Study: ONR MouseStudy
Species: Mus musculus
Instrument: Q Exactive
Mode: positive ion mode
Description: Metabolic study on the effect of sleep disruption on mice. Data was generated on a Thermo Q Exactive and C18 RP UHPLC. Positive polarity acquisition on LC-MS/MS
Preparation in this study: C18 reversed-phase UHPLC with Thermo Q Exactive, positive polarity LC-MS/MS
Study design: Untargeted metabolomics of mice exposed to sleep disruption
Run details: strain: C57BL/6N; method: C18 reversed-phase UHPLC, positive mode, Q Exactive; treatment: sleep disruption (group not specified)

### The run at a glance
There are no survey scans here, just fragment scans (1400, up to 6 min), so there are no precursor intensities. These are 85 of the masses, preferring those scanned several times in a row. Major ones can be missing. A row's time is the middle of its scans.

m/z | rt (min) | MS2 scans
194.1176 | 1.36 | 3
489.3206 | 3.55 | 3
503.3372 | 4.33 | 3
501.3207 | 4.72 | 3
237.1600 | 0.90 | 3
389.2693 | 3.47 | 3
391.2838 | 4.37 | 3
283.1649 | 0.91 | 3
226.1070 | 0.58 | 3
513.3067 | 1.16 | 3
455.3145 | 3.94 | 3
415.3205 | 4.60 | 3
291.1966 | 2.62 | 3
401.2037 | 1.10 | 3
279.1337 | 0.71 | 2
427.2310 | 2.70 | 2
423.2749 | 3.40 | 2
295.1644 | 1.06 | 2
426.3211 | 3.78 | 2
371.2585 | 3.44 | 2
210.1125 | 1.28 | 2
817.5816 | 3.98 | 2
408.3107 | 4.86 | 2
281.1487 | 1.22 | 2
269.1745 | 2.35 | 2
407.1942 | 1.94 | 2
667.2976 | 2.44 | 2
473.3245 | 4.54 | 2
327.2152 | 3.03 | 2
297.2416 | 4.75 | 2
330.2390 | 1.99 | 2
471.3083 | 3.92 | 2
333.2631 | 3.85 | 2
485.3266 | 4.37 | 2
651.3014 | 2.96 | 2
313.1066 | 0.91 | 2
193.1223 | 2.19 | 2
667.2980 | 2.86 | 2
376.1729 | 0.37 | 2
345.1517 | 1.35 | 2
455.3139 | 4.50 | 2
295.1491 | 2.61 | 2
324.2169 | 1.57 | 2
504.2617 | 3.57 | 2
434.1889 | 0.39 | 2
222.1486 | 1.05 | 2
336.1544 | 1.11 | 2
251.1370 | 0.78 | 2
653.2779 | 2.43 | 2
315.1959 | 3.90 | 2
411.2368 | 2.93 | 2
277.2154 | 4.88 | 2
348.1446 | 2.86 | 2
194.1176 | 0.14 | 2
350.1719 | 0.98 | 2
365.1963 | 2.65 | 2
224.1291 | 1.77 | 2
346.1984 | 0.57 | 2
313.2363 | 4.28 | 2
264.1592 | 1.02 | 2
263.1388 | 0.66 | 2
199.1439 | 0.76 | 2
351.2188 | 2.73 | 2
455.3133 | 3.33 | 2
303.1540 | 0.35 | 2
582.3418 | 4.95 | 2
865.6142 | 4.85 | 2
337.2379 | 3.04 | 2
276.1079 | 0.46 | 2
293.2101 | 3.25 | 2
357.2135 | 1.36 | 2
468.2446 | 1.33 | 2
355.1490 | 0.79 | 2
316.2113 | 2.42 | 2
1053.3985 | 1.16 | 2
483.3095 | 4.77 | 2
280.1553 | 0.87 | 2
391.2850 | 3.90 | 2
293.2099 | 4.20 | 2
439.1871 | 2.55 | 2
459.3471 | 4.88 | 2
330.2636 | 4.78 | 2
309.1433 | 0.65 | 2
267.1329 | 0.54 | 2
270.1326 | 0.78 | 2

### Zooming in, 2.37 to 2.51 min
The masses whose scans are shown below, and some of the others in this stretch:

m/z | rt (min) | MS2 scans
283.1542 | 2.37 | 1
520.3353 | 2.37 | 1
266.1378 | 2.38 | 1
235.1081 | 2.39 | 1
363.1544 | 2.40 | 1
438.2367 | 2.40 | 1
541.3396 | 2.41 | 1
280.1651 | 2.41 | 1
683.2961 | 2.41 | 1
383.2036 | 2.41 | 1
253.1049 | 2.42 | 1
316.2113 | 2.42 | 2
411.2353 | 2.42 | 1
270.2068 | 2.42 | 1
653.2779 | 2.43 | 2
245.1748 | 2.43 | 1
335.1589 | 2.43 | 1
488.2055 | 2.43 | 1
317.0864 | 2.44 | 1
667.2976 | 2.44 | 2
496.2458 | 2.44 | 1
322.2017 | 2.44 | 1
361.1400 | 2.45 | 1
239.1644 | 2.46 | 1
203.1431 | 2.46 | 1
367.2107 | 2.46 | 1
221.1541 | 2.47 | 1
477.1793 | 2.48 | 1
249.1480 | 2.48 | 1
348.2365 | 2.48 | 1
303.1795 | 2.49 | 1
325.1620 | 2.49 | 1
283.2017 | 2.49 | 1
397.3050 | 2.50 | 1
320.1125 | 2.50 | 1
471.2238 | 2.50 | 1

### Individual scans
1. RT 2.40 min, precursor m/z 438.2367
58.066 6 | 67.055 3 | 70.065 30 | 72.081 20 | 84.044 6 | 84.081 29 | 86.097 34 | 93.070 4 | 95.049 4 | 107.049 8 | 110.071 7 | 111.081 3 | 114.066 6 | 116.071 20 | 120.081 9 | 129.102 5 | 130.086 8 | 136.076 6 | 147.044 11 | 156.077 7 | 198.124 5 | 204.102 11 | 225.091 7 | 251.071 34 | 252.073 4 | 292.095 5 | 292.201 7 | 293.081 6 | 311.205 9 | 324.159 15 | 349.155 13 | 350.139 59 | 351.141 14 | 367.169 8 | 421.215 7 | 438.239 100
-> C25H32N3O4+; most likely C25H31N3O4 as [M+H]+. No structure assigned. This scan alone may not settle the call.
Peaks:
58.066 C3H8N+
67.055 C5H7+
70.065 C4H8N+
72.081 C4H10N+
84.044 C4H6NO+
84.081 C5H10N+
86.097 C5H12N+
93.070 C7H9+
95.049 C6H7O+
107.049 C7H7O+
110.071 C5H8N3+
111.081 C7H11O+
114.066 C4H8N3O+
116.071 C5H10NO2+
120.081 C8H10N+
129.102 C6H13N2O+
130.086 C6H12NO2+
136.076 C8H10NO+
147.044 C9H7O2+
156.077 C6H10N3O2+
198.124 C9H16N3O2+
204.102 C12H14NO2+
225.091 C15H13O2+
251.071 C16H11O3+
292.095 C18H14NO3+
292.201 C16H26N3O2+
293.081 C18H13O4+
324.159 C20H22NO3+
349.155 C21H21N2O3+
350.139 C21H20NO4+
421.215 C25H29N2O4+
438.239 C25H32N3O4+ precursor
Chance of each structure for C25H31N3O4 [M+H]+:
Lunarine, O=C1CCC23C=CC(=O)NCCCCNCCCNC(=O)C=Cc4ccc(c2c4)OC3C1 0.15
Dicoumaroyl Spermidine, O=C(C=Cc1ccc(O)cc1)NCCCCNCCCNC(=O)C=Cc1ccc(O)cc1 0.12
O=C1CCC23C=CC(=O)NCCCNCCCCNC(=O)C=Cc4ccc(c2c4)OC3C1 0.03
other 0.70

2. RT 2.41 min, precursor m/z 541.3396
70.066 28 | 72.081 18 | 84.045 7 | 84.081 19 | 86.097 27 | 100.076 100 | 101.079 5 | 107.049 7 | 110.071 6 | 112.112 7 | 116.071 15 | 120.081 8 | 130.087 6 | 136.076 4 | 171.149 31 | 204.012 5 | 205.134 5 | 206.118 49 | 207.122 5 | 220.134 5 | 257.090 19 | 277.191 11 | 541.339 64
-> Best ion formula, uncertain: C30H45N4O5+.
Peaks:
70.066 C4H8N+
72.081 C4H10N+
84.045 C4H6NO+
84.081 C5H10N+
86.097 C5H12N+
100.076 C5H10NO+
107.049 C7H7O+
110.071 C5H8N3+
112.112 C7H14N+
116.071 C5H10NO2+
120.081 C8H10N+
130.087 C6H12NO2+
136.076 C8H10NO+
171.149 C9H19N2O+
205.134 C12H17N2O+
206.118 C12H16NO2+
220.134 C13H18NO2+
257.090 C9H13N4O5+
277.191 C16H25N2O2+
541.339 C30H45N4O5+ precursor
Chance of each structure for C30H44N4O5 [M+H]+:
CC(=O)NCCCNCCCCN(CCCNC(=O)CCc1ccc(O)cc1)C(=O)CCc1ccc(O)cc1 (in silico) 0.11
other 0.89

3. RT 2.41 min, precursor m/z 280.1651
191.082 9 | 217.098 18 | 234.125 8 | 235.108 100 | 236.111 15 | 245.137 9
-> Best ion formula, uncertain: C14H22N3O3+.
Peaks:
191.082 C10H11N2O2+
217.098 C12H13N2O2+
234.125 C12H16N3O2+
235.108 C12H15N2O3+

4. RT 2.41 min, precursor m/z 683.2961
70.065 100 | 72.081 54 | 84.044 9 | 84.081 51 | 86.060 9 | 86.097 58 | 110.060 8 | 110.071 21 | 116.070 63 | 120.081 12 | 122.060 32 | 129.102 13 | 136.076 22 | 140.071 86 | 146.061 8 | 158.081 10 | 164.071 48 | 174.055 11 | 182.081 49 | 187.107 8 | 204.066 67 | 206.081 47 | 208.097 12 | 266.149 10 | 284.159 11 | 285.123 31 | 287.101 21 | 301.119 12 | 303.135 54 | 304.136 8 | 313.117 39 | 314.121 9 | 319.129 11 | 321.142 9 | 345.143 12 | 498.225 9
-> By mass alone: 120.081 C8H10N+, 116.070 C5H10NO2+, 86.097 C5H12N+, 86.060 C4H8NO+, 84.081 C5H10N+, 84.044 C4H6NO+, 72.081 C4H10N+, 70.065 C4H8N+. Commonly read as 86.097 (leucine or isoleucine immonium), 84.081 (lysine or pipecolate immonium), 70.065 (proline immonium), though other structures fit.

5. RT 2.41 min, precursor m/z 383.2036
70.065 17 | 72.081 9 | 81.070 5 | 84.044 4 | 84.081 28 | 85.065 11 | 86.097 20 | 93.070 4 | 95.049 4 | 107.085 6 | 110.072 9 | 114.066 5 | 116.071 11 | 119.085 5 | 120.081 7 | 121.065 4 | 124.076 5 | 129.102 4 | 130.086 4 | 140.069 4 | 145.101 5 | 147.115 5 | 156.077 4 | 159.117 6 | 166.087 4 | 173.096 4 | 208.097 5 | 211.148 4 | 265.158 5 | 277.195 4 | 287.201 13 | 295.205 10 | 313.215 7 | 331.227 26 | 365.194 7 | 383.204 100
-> Mass differences fit H2O to 365.194. By mass alone: 159.117 C12H15+, 145.101 C11H13+, 120.081 C8H10N+, 119.085 C9H11+, 116.071 C5H10NO2+, 107.085 C8H11+, 93.070 C7H9+, 86.097 C5H12N+, 84.081 C5H10N+, 84.044 C4H6NO+, 81.070 C6H9+, 72.081 C4H10N+, 70.065 C4H8N+. Commonly read as 120.081 (phenylalanine immonium), 86.097 (leucine or isoleucine immonium), 84.081 (lysine or pipecolate immonium), though other structures fit.

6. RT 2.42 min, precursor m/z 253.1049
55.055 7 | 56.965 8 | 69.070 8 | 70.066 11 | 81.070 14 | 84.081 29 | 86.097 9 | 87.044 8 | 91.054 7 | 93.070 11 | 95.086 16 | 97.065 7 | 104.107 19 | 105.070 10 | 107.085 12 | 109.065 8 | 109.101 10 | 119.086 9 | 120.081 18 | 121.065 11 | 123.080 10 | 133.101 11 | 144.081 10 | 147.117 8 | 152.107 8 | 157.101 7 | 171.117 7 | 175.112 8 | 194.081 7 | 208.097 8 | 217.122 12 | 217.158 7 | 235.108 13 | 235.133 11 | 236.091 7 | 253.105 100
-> By mass alone: 147.117 C11H15+, 144.081 C10H10N+, 120.081 C8H10N+, 109.101 C8H13+, 107.085 C8H11+, 104.107 C5H14NO+, 95.086 C7H11+, 93.070 C7H9+, 91.054 C7H7+, 87.044 C4H7O2+, 86.097 C5H12N+, 84.081 C5H10N+, 81.070 C6H9+, 70.066 C4H8N+, 69.070 C5H9+, 55.055 C4H7+. Commonly read as 120.081 (phenylalanine immonium), 104.107 (choline), 91.054 (benzyl or tropylium), though other structures fit.

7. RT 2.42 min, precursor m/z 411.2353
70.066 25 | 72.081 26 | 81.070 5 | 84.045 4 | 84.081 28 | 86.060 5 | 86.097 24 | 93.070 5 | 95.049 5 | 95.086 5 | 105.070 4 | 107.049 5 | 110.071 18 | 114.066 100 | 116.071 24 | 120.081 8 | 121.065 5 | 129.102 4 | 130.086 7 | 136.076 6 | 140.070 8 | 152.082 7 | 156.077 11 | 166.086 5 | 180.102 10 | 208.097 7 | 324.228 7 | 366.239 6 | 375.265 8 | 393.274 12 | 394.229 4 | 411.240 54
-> By mass alone: 120.081 C8H10N+, 116.071 C5H10NO2+, 86.097 C5H12N+, 86.060 C4H8NO+, 84.081 C5H10N+, 81.070 C6H9+, 72.081 C4H10N+, 70.066 C4H8N+. Commonly read as 86.097 (leucine or isoleucine immonium), 84.081 (lysine or pipecolate immonium), 70.066 (proline immonium), though other structures fit.

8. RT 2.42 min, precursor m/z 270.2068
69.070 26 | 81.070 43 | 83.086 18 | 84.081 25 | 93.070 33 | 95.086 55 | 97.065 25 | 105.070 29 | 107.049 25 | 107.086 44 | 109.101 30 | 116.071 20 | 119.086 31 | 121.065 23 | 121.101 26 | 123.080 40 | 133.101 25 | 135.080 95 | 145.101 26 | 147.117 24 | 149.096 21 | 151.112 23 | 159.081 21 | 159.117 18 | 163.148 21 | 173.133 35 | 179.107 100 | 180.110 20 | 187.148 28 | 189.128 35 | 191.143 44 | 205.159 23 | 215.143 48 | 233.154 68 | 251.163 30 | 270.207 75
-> Composition C15H28NO3+; not identified further.
Peaks:
69.070 C5H9+
81.070 C6H9+
83.086 C6H11+
93.070 C7H9+
95.086 C7H11+
97.065 C6H9O+
105.070 C8H9+
107.049 C7H7O+
107.086 C8H11+
109.101 C8H13+
119.086 C9H11+
121.065 C8H9O+
123.080 C8H11O+
135.080 C9H11O+
145.101 C11H13+
147.117 C11H15+
151.112 C10H15O+
159.117 C12H15+
163.148 C12H19+
173.133 C13H17+
187.148 C14H19+
189.128 C13H17O+
191.143 C13H19O+
205.159 C14H21O+
270.207 C15H28NO3+ precursor

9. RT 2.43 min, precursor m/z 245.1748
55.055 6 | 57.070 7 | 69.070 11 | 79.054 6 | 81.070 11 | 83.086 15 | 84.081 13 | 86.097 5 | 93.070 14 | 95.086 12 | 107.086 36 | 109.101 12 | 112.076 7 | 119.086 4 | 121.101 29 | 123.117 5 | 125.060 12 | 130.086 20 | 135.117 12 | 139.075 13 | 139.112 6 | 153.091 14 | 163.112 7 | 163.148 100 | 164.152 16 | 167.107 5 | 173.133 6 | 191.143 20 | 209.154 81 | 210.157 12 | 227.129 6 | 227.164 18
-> Mass differences fit H2O to 227.164, 2 H2O to 209.154, 3 H2O to 191.143. By mass alone: 109.101 C8H13+, 95.086 C7H11+, 86.097 C5H12N+, 84.081 C5H10N+, 83.086 C6H11+, 81.070 C6H9+, 69.070 C5H9+, 57.070 C4H9+, 55.055 C4H7+.

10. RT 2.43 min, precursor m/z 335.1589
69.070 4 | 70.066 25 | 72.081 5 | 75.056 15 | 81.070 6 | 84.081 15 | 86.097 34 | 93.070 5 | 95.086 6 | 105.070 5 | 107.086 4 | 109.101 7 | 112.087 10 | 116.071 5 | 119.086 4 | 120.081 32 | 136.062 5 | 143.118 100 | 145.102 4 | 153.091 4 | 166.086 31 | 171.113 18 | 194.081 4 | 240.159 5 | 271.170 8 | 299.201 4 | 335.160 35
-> C17H23N2O5+; most likely C17H22N2O5 as [M+H]+. No structure assigned. Likely class: Carboxylic acids and derivatives.
Peaks:
69.070 C5H9+
70.066 C4H8N+
72.081 C4H10N+
75.056 C2H7N2O+
81.070 C6H9+
84.081 C5H10N+
86.097 C5H12N+
93.070 C7H9+
95.086 C7H11+
105.070 C8H9+
107.086 C8H11+
109.101 C8H13+
116.071 C5H10NO2+
119.086 C9H11+
120.081 C8H10N+
143.118 C7H15N2O+
145.102 C11H13+
153.091 C9H13O2+
166.086 C9H12NO2+
171.113 C8H15N2O2+
194.081 C10H12NO3+
335.160 C17H23N2O5+ precursor

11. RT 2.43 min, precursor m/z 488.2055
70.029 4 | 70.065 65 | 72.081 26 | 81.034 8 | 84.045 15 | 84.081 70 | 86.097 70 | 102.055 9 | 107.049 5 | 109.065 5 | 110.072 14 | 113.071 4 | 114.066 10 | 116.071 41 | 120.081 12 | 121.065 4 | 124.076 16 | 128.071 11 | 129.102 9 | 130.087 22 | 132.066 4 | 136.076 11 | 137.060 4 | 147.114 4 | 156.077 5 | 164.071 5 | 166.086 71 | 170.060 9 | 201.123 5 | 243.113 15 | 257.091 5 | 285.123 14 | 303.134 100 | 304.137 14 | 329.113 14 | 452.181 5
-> By mass alone: 130.087 C6H12NO2+, 120.081 C8H10N+, 116.071 C5H10NO2+, 102.055 C4H8NO2+, 86.097 C5H12N+, 84.081 C5H10N+, 84.045 C4H6NO+, 72.081 C4H10N+, 70.065 C4H8N+. Commonly read as 86.097 (leucine or isoleucine immonium), 84.081 (lysine or pipecolate immonium), 84.045 (glutamate or glutamine fragment), though other structures fit.

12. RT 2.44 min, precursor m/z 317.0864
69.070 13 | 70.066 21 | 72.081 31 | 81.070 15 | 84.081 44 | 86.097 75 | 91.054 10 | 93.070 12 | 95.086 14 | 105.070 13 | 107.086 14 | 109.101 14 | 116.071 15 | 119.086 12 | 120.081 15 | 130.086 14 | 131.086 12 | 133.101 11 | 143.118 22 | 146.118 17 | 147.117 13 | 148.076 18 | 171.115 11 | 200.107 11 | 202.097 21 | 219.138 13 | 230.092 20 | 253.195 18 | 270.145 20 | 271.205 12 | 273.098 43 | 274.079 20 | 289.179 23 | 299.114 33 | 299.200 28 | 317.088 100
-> Best ion formula, uncertain: C14H13N4O5+. The call may need more than this one scan.

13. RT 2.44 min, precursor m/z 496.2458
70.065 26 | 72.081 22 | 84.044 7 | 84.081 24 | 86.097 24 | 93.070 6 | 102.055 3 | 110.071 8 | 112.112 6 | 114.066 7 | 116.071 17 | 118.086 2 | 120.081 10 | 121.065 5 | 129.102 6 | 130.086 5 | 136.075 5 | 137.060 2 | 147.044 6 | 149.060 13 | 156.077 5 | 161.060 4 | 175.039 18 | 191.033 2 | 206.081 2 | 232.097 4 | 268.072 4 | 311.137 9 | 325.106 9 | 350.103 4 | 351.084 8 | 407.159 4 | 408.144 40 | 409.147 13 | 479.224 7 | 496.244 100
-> Best ion formula, uncertain: C27H34N3O6+.
Peaks:
70.065 C4H8N+
72.081 C4H10N+
84.044 C4H6NO+
84.081 C5H10N+
86.097 C5H12N+
93.070 C7H9+
102.055 C4H8NO2+
110.071 C5H8N3+
112.112 C7H14N+
114.066 C4H8N3O+
116.071 C5H10NO2+
118.086 C5H12NO2+
120.081 C8H10N+
121.065 C8H9O+
129.102 C6H13N2O+
130.086 C6H12NO2+
136.075 C8H10NO+
137.060 C8H9O2+
147.044 C9H7O2+
149.060 C9H9O2+
156.077 C6H10N3O2+
161.060 C10H9O2+
175.039 C10H7O3+
191.033 C10H7O4+
206.081 C11H12NO3+
232.097 C13H14NO3+
268.072 C14H10N3O3+
325.106 C19H17O5+
350.103 C20H16NO5+
407.159 C23H23N2O5+
408.144 C23H22NO6+
496.244 C27H34N3O6+ precursor
Chance of each structure for C27H33N3O6 [M+H]+:
COc1c2ccc(c1OC)Oc1cc(ccc1O)C=CC(=O)NCCCNCCCCNC(=O)C=C2 0.09
COc1cc2cc(OC)c1C=CC(=O)NCCCCNCCCNC(=O)C=Cc1ccc(O)c(c1)O2 0.05
COc1cc2ccc1Oc1cc(cc(OC)c1O)C=CC(=O)NCCCCNCCCNC(=O)C=C2 (in silico) 0.04
other 0.82

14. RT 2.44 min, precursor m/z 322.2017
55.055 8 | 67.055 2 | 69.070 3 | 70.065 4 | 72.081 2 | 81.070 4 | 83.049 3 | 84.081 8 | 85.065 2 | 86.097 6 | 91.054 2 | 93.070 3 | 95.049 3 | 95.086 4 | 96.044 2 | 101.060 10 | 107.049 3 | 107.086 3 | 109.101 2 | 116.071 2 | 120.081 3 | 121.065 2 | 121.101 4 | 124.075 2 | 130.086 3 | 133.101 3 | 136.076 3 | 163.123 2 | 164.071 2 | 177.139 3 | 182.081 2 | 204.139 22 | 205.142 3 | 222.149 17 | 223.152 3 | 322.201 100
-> Best ion formula, uncertain: C18H28NO4+.
Peaks:
55.055 C4H7+
67.055 C5H7+
69.070 C5H9+
70.065 C4H8N+
72.081 C4H10N+
81.070 C6H9+
83.049 C5H7O+
84.081 C5H10N+
85.065 C5H9O+
86.097 C5H12N+
91.054 C7H7+
93.070 C7H9+
95.049 C6H7O+
95.086 C7H11+
96.044 C5H6NO+
101.060 C5H9O2+
107.049 C7H7O+
107.086 C8H11+
109.101 C8H13+
116.071 C5H10NO2+
120.081 C8H10N+
121.065 C8H9O+
124.075 C7H10NO+
130.086 C6H12NO2+
136.076 C8H10NO+
164.071 C9H10NO2+
182.081 C9H12NO3+
204.139 C13H18NO+
222.149 C13H20NO2+
322.201 C18H28NO4+ precursor

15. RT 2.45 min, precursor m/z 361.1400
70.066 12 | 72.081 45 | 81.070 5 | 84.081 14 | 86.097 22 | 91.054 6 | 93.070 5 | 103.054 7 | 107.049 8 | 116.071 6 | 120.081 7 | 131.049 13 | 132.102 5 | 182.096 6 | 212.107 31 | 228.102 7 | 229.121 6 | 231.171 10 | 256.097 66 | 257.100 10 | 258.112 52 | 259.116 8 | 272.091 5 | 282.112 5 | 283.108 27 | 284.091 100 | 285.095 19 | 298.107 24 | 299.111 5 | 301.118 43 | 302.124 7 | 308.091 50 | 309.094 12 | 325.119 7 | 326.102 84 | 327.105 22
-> Best ion formula, uncertain: C18H21N2O6+. The call may need more than this one scan.
Peaks:
70.066 C4H8N+
72.081 C4H10N+
81.070 C6H9+
84.081 C5H10N+
86.097 C5H12N+
91.054 C7H7+
93.070 C7H9+
103.054 C8H7+
107.049 C7H7O+
116.071 C5H10NO2+
120.081 C8H10N+
131.049 C9H7O+
132.102 C6H14NO2+
182.096 C13H12N+
212.107 C14H14NO+
228.102 C14H14NO2+
256.097 C15H14NO3+
258.112 C15H16NO3+
272.091 C15H14NO4+
282.112 C17H16NO3+
283.108 C16H15N2O3+
284.091 C16H14NO4+
298.107 C17H16NO4+
301.118 C16H17N2O4+
308.091 C18H14NO4+
325.119 C18H17N2O4+
326.102 C18H16NO5+

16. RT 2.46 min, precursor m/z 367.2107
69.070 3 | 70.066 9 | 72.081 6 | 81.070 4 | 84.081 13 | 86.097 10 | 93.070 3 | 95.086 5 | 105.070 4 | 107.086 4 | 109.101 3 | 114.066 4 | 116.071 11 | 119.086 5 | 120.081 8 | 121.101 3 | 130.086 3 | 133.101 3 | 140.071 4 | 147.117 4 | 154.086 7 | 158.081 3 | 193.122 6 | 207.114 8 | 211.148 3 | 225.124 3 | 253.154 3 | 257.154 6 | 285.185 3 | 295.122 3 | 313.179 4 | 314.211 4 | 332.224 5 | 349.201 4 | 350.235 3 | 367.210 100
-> Mass differences fit H2O to 349.201, 3 H2O to 313.179. By mass alone: 147.117 C11H15+, 120.081 C8H10N+, 119.086 C9H11+, 116.071 C5H10NO2+, 109.101 C8H13+, 107.086 C8H11+, 105.070 C8H9+, 95.086 C7H11+, 93.070 C7H9+, 86.097 C5H12N+, 84.081 C5H10N+, 81.070 C6H9+, 72.081 C4H10N+, 70.066 C4H8N+, 69.070 C5H9+. Commonly read as 120.081 (phenylalanine immonium), 86.097 (leucine or isoleucine immonium), 84.081 (lysine or pipecolate immonium), though other structures fit. Candidate ion formulas, none certain: C21H27N4O2+, score 0.25.

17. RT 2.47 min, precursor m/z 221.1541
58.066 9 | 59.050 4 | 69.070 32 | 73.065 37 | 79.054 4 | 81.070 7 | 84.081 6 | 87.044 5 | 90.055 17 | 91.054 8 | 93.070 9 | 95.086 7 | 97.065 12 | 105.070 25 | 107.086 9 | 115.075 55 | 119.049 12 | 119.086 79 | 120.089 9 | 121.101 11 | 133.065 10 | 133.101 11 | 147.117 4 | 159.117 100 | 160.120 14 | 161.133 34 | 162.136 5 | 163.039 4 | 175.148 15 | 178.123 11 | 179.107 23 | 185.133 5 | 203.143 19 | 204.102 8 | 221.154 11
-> C14H21O2+; most likely C14H20O2 as [M+H]+. No structure assigned.
Peaks:
59.050 C3H7O+
69.070 C5H9+
73.065 C4H9O+
79.054 C6H7+
81.070 C6H9+
87.044 C4H7O2+
91.054 C7H7+
93.070 C7H9+
95.086 C7H11+
97.065 C6H9O+
105.070 C8H9+
107.086 C8H11+
115.075 C6H11O2+
119.049 C8H7O+
119.086 C9H11+
133.065 C9H9O+
147.117 C11H15+
159.117 C12H15+
161.133 C12H17+
175.148 C13H19+
179.107 C11H15O2+
185.133 C14H17+
203.143 C14H19O+
221.154 C14H21O2+ precursor

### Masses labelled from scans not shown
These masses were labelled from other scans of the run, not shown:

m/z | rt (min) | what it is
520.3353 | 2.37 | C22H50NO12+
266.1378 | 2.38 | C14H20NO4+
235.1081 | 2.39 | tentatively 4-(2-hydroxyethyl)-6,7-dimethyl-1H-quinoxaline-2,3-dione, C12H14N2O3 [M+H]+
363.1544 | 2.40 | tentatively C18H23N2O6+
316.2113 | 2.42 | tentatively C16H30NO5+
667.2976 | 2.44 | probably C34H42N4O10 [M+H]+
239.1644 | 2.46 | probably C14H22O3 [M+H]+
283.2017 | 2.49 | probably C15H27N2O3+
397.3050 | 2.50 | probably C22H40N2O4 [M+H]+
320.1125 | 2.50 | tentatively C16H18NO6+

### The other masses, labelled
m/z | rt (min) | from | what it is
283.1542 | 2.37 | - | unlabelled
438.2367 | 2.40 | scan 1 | probably C25H31N3O4 [M+H]+
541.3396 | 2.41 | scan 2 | tentatively C30H45N4O5+
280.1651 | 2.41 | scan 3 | tentatively C14H22N3O3+
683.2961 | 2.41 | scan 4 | unlabelled
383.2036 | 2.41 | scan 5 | unlabelled
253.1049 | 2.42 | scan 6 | unlabelled
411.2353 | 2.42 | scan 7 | unlabelled
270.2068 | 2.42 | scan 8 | C15H28NO3+
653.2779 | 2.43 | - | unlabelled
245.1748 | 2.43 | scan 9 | unlabelled
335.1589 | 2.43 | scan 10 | probably C17H22N2O5 [M+H]+
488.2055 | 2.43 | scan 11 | unlabelled
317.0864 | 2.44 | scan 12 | tentatively C14H13N4O5+
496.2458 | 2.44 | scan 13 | tentatively C27H34N3O6+
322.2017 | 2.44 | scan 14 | tentatively C18H28NO4+
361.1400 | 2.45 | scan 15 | tentatively C18H21N2O6+
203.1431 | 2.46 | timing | probably [M+H-2H2O]+ of the molecule that gives 239.1644 (C14H22O3)
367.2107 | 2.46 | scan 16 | unlabelled
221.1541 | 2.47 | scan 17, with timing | probably [M+H-H2O]+ of the molecule that gives 239.1644 (C14H22O3)
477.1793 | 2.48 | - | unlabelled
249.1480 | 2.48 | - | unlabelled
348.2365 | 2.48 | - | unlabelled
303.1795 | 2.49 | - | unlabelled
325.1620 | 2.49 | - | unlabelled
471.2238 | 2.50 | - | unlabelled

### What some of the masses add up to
- At 2.46 min, 3 masses probably come from one molecule, C14H22O3: 239.1644 [M+H]+, 221.1541 [M+H-H2O]+ and 203.1431 [M+H-2H2O]+.